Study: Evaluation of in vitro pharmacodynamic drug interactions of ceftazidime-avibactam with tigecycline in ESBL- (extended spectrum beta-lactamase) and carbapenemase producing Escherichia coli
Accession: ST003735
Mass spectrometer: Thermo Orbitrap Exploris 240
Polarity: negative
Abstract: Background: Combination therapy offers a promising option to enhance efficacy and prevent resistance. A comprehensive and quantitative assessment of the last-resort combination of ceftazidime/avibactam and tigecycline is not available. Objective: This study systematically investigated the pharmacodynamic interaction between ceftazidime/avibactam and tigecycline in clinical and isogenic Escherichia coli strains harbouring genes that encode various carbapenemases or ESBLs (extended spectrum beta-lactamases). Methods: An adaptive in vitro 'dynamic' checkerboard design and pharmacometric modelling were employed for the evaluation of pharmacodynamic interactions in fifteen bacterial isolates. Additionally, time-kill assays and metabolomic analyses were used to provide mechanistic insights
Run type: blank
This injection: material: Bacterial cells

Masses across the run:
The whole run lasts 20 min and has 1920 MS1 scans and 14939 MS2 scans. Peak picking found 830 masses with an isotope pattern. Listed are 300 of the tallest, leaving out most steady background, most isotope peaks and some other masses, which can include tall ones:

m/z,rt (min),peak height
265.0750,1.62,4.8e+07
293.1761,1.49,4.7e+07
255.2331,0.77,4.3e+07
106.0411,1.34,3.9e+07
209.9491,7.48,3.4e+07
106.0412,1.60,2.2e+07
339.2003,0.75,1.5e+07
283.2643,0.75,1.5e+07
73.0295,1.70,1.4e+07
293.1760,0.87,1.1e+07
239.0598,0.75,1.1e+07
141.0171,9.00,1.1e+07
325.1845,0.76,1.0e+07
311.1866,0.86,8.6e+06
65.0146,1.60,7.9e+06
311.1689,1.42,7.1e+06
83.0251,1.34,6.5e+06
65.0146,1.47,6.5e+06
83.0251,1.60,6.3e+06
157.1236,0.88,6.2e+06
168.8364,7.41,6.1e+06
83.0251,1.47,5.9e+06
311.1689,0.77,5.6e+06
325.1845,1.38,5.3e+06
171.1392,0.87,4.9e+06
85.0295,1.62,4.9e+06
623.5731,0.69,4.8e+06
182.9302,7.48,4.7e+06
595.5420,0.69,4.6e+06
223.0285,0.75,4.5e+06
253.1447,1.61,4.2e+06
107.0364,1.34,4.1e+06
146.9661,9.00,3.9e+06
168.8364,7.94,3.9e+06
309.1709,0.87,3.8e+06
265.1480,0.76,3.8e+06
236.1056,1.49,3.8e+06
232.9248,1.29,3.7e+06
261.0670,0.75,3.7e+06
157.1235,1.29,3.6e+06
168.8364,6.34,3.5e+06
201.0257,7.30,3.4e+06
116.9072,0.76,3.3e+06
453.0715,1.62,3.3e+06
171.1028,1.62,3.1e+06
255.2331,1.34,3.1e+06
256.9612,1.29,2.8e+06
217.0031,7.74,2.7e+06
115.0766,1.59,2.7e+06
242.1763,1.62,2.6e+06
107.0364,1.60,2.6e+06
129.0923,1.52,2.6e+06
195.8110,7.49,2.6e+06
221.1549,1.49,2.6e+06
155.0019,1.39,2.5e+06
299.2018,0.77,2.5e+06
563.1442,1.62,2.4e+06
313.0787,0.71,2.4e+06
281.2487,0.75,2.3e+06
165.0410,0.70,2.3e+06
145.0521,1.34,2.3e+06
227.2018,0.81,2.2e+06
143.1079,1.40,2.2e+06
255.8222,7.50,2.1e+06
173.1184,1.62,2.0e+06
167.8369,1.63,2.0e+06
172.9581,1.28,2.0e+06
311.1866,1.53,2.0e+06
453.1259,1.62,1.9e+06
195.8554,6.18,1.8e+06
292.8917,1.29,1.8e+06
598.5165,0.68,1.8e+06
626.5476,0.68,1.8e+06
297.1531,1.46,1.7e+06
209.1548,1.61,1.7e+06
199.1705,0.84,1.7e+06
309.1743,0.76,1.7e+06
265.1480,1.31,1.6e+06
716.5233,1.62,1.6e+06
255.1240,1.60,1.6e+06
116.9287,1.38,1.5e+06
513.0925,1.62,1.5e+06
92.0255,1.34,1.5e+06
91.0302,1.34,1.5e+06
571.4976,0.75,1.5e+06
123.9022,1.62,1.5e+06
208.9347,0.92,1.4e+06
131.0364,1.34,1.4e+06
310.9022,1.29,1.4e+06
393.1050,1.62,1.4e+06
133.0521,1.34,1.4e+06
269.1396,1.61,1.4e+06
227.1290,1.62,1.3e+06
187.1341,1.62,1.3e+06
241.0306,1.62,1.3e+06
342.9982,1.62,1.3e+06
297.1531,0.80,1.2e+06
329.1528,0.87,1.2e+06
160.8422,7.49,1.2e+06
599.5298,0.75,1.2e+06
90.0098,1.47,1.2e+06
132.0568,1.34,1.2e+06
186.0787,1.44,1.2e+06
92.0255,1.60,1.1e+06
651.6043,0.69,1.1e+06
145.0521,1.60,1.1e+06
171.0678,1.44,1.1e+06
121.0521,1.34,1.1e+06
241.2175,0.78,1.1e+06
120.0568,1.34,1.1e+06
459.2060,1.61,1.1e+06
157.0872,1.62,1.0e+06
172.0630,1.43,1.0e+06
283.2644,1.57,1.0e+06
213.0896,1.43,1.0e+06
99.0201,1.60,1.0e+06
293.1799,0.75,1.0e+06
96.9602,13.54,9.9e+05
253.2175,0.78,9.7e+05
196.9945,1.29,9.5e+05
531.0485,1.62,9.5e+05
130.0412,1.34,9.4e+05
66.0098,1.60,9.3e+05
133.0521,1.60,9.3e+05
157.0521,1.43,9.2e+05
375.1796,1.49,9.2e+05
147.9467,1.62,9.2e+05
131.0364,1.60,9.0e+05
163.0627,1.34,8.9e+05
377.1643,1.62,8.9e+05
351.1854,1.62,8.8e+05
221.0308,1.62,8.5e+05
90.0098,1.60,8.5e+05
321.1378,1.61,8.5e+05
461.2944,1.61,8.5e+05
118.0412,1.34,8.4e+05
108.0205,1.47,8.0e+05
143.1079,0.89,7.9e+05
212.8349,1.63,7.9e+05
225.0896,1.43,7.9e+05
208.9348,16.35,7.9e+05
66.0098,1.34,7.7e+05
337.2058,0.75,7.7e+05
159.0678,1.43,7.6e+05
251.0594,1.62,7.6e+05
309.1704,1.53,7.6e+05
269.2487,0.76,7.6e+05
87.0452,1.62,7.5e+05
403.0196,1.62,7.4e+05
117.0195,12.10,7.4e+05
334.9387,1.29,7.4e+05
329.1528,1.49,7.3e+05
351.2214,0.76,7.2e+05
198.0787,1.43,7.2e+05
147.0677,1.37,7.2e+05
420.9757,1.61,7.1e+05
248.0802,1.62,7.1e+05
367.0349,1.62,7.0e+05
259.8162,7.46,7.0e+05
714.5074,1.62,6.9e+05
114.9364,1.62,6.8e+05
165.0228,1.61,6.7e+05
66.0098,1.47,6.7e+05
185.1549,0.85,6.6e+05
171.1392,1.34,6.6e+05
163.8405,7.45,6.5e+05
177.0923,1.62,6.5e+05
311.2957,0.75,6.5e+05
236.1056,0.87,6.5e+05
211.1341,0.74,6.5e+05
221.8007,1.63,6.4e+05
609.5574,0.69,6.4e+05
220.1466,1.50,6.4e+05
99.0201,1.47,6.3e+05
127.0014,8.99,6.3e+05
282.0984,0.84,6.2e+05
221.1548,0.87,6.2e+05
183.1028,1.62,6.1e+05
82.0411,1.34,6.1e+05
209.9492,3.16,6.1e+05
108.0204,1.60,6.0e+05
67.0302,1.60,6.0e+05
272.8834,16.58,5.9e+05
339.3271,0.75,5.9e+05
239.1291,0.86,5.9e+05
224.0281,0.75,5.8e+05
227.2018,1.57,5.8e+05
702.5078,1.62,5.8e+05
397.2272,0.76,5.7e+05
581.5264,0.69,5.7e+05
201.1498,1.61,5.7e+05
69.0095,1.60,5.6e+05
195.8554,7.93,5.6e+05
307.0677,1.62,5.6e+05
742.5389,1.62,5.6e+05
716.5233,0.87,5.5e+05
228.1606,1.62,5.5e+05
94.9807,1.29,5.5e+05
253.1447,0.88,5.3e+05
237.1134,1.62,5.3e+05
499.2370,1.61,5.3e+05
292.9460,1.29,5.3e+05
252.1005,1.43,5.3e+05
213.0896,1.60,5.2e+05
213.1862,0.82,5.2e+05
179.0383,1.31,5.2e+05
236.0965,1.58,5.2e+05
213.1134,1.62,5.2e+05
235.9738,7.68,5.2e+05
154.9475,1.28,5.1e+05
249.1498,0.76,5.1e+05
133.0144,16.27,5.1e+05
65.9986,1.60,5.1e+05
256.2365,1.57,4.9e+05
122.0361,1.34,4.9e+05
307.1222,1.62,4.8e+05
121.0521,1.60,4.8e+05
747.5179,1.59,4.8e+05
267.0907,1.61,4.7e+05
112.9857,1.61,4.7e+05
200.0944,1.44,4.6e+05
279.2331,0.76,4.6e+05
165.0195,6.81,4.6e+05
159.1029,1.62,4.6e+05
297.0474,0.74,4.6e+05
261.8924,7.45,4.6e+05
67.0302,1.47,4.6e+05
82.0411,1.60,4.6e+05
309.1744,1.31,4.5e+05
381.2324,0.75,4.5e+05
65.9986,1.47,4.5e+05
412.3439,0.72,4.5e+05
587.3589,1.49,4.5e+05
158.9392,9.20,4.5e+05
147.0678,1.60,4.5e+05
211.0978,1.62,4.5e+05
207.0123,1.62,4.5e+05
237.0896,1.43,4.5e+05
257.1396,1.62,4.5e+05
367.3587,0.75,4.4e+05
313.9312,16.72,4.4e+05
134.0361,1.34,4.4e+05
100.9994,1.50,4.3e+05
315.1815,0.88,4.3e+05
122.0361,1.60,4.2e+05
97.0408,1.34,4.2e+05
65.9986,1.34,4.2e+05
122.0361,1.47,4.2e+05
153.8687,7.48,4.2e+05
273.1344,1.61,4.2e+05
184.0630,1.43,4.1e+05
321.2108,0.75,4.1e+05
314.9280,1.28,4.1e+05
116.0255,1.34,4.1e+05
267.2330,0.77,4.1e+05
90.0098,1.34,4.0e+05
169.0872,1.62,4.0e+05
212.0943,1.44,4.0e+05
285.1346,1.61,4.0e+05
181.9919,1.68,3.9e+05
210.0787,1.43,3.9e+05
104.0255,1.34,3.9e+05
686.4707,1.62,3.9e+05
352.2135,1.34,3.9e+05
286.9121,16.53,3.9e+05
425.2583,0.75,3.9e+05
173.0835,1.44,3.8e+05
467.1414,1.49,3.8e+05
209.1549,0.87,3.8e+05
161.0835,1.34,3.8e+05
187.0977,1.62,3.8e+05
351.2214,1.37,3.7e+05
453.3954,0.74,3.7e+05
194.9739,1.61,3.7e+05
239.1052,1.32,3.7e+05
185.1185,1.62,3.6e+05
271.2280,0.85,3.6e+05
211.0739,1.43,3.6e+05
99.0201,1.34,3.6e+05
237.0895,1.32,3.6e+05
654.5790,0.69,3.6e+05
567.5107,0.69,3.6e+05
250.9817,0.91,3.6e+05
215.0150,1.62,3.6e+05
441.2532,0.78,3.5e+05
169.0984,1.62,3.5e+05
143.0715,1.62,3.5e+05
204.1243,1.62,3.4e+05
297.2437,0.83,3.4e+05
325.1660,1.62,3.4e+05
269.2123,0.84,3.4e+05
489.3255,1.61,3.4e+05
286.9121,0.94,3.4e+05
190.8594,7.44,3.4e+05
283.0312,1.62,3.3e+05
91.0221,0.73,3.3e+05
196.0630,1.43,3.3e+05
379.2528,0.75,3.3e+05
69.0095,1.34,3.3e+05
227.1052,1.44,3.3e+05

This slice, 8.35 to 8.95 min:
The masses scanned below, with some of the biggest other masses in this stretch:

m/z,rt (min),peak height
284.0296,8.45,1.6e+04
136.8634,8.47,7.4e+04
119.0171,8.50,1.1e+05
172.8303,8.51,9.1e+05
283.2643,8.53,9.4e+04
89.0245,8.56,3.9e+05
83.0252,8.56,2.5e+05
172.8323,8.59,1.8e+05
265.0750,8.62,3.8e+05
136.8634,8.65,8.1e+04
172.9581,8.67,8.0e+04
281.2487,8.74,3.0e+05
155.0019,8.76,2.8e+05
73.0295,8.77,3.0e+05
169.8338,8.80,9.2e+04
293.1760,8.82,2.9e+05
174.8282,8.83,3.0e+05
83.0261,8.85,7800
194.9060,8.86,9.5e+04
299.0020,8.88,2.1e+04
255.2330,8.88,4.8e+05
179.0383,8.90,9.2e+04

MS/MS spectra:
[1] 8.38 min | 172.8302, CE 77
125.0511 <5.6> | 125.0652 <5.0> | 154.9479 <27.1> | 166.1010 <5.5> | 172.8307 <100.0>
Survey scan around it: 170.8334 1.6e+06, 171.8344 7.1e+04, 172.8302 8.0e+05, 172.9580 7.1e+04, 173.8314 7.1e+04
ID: Likely inorganic or metal-containing ion. A better scan would help confirm this.

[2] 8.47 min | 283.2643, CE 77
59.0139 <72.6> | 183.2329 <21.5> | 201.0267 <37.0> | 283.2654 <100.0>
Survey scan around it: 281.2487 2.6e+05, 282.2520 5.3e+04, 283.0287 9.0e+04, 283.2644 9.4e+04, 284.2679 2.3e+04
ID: Likely formula C18H36O2 ([M-H]-, ion C18H35O2-). The spectrum may be mixed.
Candidates for C18H36O2 [M-H]-, with the chance of each: Palmityl acetate, CCCCCCCCCCCCCCCCOC(C)=O: 0.25; not listed: 0.75
Peak assignments: m/z 59.0139 C2H3O2-; m/z 283.2654 C18H35O2- (precursor)

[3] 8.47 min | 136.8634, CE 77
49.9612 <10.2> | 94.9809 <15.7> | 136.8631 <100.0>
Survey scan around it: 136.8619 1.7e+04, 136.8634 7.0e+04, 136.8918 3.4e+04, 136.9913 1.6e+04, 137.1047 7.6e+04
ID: Likely inorganic or metal-containing ion. A better scan would help confirm this. The spectrum may be mixed.

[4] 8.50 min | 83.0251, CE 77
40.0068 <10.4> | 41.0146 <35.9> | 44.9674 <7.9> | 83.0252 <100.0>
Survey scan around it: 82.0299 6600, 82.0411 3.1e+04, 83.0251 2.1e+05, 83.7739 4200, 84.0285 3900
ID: Best ion formula, uncertain: C3H3N2O-.
Candidates for C3H4N2O [M-H]-, with the chance of each: 1,3-Dihydroimidazol-2-one, O=c1[nH]cc[nH]1: 0.09; Cyanoacetamide, N#CCC(N)=O: 0.03; not listed: 0.88

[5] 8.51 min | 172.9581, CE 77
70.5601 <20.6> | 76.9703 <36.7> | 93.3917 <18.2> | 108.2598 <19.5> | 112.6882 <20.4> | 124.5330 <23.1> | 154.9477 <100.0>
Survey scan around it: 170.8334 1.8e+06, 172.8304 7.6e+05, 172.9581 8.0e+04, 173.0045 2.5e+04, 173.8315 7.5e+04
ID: Best ion formula, uncertain: C2H5O5S2-. A better scan would help confirm this. The spectrum may be mixed.
Peak assignments: m/z 76.9703 CHO2S-; m/z 154.9477 C2H3O4S2-

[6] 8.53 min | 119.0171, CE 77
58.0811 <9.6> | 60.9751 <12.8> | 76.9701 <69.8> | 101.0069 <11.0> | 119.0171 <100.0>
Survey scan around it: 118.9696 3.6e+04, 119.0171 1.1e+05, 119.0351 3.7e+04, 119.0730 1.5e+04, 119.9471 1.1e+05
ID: Best ion formula, uncertain: C4H7O2S-. Likely class: Sulfonyls. The spectrum may be mixed.
Peak assignments: m/z 60.9751 CHOS-; m/z 76.9701 CHO2S-; m/z 101.0069 C4H5OS-; m/z 119.0171 C4H7O2S- (precursor)

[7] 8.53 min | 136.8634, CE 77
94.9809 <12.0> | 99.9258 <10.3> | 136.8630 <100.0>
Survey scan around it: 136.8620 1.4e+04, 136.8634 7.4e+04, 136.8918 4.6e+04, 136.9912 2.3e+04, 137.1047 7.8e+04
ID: Likely inorganic or metal-containing ion. A better scan would help confirm this. The spectrum may be mixed.

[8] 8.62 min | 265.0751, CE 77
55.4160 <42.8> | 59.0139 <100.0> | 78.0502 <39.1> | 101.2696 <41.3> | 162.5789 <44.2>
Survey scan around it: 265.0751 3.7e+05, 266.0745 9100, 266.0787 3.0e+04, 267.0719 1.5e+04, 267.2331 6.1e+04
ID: Likely formula C10H18O6S ([M-H]-, ion C10H17O6S-).

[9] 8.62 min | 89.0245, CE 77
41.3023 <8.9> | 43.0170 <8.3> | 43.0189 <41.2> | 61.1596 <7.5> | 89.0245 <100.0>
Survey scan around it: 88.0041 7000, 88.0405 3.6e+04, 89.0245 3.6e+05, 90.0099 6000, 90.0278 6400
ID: The ion is C3H5O3-. Likely class: Hydroxy acids and derivatives.
Peak assignments: m/z 43.0189 C2H3O-; m/z 89.0245 C3H5O3- (precursor)

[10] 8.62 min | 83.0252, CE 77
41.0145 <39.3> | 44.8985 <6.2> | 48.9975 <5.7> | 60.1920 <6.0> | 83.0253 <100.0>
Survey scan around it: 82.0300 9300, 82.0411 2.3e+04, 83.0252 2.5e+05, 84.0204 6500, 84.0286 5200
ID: The ion is C3H3N2O-. A better scan would help confirm this.
Candidates for C3H4N2O [M-H]-, with the chance of each: 1,3-Dihydroimidazol-2-one, O=c1[nH]cc[nH]1: 0.26; Cyanoacetamide, N#CCC(N)=O: 0.05; 4H-1,3-oxazol-5-imine, N=C1CN=CO1: 0.04; not listed: 0.65

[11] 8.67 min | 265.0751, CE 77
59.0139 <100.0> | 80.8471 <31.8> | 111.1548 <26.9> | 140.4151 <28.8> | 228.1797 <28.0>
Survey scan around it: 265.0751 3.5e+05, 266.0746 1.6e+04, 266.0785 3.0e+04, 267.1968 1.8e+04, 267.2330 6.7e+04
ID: Best ion formula, uncertain: C10H17O6S-. A better scan would help confirm this. Much of the strong signal is not assigned to this ion.

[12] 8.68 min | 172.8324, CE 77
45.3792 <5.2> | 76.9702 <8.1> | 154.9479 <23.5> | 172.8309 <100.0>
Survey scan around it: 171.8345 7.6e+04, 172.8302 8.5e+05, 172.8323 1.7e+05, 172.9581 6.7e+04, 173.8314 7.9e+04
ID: Likely inorganic or metal-containing ion. A better scan would help confirm this.

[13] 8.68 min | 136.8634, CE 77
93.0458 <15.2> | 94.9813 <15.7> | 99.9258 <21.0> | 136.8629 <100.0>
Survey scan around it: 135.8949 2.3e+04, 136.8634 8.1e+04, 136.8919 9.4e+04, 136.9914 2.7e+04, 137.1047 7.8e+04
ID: Likely inorganic or metal-containing ion. A better scan would help confirm this. The spectrum may be mixed.

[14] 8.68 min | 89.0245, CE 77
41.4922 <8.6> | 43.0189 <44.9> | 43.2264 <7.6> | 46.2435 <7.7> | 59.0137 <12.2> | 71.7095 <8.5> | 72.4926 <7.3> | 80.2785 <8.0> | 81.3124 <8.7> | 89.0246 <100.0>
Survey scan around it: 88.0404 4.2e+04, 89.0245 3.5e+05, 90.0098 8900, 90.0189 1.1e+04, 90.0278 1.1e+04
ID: The ion is C3H5O3-.
Peak assignments: m/z 43.0189 C2H3O-; m/z 59.0137 C2H3O2-; m/z 89.0246 C3H5O3- (precursor)

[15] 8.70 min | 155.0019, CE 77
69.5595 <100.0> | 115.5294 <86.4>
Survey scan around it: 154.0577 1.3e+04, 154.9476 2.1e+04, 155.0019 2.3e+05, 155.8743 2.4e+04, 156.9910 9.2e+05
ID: Best ion formula, uncertain: C3H7O5S-. A better scan would help confirm this. Much of the strong signal is not assigned to this ion.

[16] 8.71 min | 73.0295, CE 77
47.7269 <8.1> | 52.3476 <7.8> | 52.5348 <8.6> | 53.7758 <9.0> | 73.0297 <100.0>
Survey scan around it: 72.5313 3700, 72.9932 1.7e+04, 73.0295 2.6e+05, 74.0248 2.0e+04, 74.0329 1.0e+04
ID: Best ion formula, uncertain: C3H5O2-. A better scan would help confirm this.

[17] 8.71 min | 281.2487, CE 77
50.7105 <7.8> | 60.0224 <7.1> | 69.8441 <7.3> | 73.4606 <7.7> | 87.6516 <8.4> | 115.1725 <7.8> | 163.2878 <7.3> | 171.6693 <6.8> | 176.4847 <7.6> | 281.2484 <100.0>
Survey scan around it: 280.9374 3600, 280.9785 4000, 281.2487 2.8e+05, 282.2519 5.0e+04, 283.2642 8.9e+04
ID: The ion is C18H33O2-. A better scan would help confirm this.

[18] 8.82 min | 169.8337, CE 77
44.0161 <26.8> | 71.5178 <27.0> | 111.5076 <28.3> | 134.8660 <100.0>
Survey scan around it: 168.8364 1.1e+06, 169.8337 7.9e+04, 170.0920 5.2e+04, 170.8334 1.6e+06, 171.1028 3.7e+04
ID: Likely inorganic or metal-containing ion. A better scan would help confirm this. The spectrum may be mixed.

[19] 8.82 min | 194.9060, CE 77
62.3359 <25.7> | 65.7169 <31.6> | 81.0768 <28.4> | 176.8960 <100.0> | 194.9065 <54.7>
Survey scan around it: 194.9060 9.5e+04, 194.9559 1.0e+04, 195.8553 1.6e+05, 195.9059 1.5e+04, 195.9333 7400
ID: Likely inorganic or metal-containing ion. A better scan would help confirm this.

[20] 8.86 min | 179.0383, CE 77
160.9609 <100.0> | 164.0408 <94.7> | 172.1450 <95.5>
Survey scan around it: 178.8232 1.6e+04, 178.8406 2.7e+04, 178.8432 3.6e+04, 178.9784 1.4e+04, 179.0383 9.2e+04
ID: Best ion formula, uncertain: C6H11O4S-. A better scan would help confirm this. Much of the strong signal is not assigned to this ion. The spectrum may be mixed.

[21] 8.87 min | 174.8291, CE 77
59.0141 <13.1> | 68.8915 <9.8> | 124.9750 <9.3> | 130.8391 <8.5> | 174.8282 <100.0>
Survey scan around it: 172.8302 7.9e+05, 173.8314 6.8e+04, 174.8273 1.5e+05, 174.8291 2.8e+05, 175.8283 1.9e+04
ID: Likely inorganic or metal-containing ion.

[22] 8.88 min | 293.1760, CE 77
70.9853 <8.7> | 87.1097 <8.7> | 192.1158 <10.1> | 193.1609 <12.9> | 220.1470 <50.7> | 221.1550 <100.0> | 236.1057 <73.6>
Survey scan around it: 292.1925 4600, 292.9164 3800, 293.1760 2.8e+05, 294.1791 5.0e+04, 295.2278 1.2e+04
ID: [M-H]- of C17H26O4; probably CC(C)(C)C1=CC(O)(CCC(=O)O)C=C(C(C)(C)C)C1=O or a near isomer. Likely class: Prenol lipids.
Candidates for C17H26O4 [M-H]-, with the chance of each: CC(C)(C)C1=CC(O)(CCC(=O)O)C=C(C(C)(C)C)C1=O: 0.43; not listed: 0.57
Peak assignments: m/z 192.1158 C12H16O2-•; m/z 220.1470 C14H20O2-•; m/z 221.1550 C14H21O2-; m/z 236.1057 C13H16O4-•

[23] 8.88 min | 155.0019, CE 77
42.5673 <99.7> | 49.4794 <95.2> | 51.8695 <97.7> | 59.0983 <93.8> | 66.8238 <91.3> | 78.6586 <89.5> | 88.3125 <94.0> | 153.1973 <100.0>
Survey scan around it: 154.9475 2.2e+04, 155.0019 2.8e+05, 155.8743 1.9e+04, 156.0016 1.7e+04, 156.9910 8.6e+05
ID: The ion is C3H7O5S-. A better scan would help confirm this. Much of the strong signal is not assigned to this ion.

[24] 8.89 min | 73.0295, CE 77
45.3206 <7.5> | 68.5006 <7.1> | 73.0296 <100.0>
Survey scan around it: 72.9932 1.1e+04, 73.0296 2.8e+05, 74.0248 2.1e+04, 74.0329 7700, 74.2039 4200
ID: The ion is C3H5O2-. A better scan would help confirm this.

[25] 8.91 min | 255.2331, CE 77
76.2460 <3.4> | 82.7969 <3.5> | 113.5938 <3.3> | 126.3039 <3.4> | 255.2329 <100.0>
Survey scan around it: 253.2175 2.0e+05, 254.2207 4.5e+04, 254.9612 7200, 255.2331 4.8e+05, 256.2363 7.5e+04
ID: The ion is C16H31O2-. A better scan would help confirm this.

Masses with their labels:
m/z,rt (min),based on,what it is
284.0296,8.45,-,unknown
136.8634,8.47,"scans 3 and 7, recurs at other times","probably an inorganic or metal-containing ion (perhaps background, or a peak's tail)"
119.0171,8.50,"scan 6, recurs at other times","tentatively C4H7O2S- (the spectrum may be mixed) (perhaps background, or a peak's tail)"
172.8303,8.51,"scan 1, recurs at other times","probably an inorganic or metal-containing ion (perhaps background, or a peak's tail)"
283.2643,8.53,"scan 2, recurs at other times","probably C18H36O2 [M-H]- (the spectrum may be mixed) (perhaps background, or a peak's tail)"
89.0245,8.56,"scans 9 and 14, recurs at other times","C3H5O3- (perhaps background, or a peak's tail)"
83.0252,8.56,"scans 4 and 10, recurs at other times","tentatively C3H3N2O- (perhaps background, or a peak's tail)"
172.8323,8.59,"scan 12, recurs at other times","probably an inorganic or metal-containing ion (perhaps background, or a peak's tail)"
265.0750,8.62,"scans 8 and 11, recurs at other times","probably C10H18O6S [M-H]- (perhaps background, or a peak's tail)"
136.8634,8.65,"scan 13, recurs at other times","probably an inorganic or metal-containing ion (perhaps background, or a peak's tail)"
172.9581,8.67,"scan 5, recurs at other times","tentatively C2H5O5S2- (the spectrum may be mixed) (perhaps background, or a peak's tail)"
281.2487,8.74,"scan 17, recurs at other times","probably C18H33O2- (perhaps background, or a peak's tail)"
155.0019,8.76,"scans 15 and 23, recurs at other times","tentatively C3H7O5S- (the spectrum may be mixed) (perhaps background, or a peak's tail)"
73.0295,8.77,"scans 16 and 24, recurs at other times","tentatively C3H5O2- (perhaps background, or a peak's tail)"
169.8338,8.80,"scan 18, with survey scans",probably an isotope peak of 167.8369
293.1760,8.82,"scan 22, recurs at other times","likely CC(C)(C)C1=CC(O)(CCC(=O)O)C=C(C(C)(C)C)C1=O or an isomer, C17H26O4 [M-H]-, usually a lab contaminant (perhaps background, or a peak's tail)"
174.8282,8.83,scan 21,probably an inorganic or metal-containing ion
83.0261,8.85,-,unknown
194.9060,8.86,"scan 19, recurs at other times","probably an inorganic or metal-containing ion (perhaps background, or a peak's tail)"
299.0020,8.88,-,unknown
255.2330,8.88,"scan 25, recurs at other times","probably C16H31O2- (perhaps background, or a peak's tail)"
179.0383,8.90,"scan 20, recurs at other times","tentatively C6H11O4S- (the spectrum may be mixed) (perhaps background, or a peak's tail)"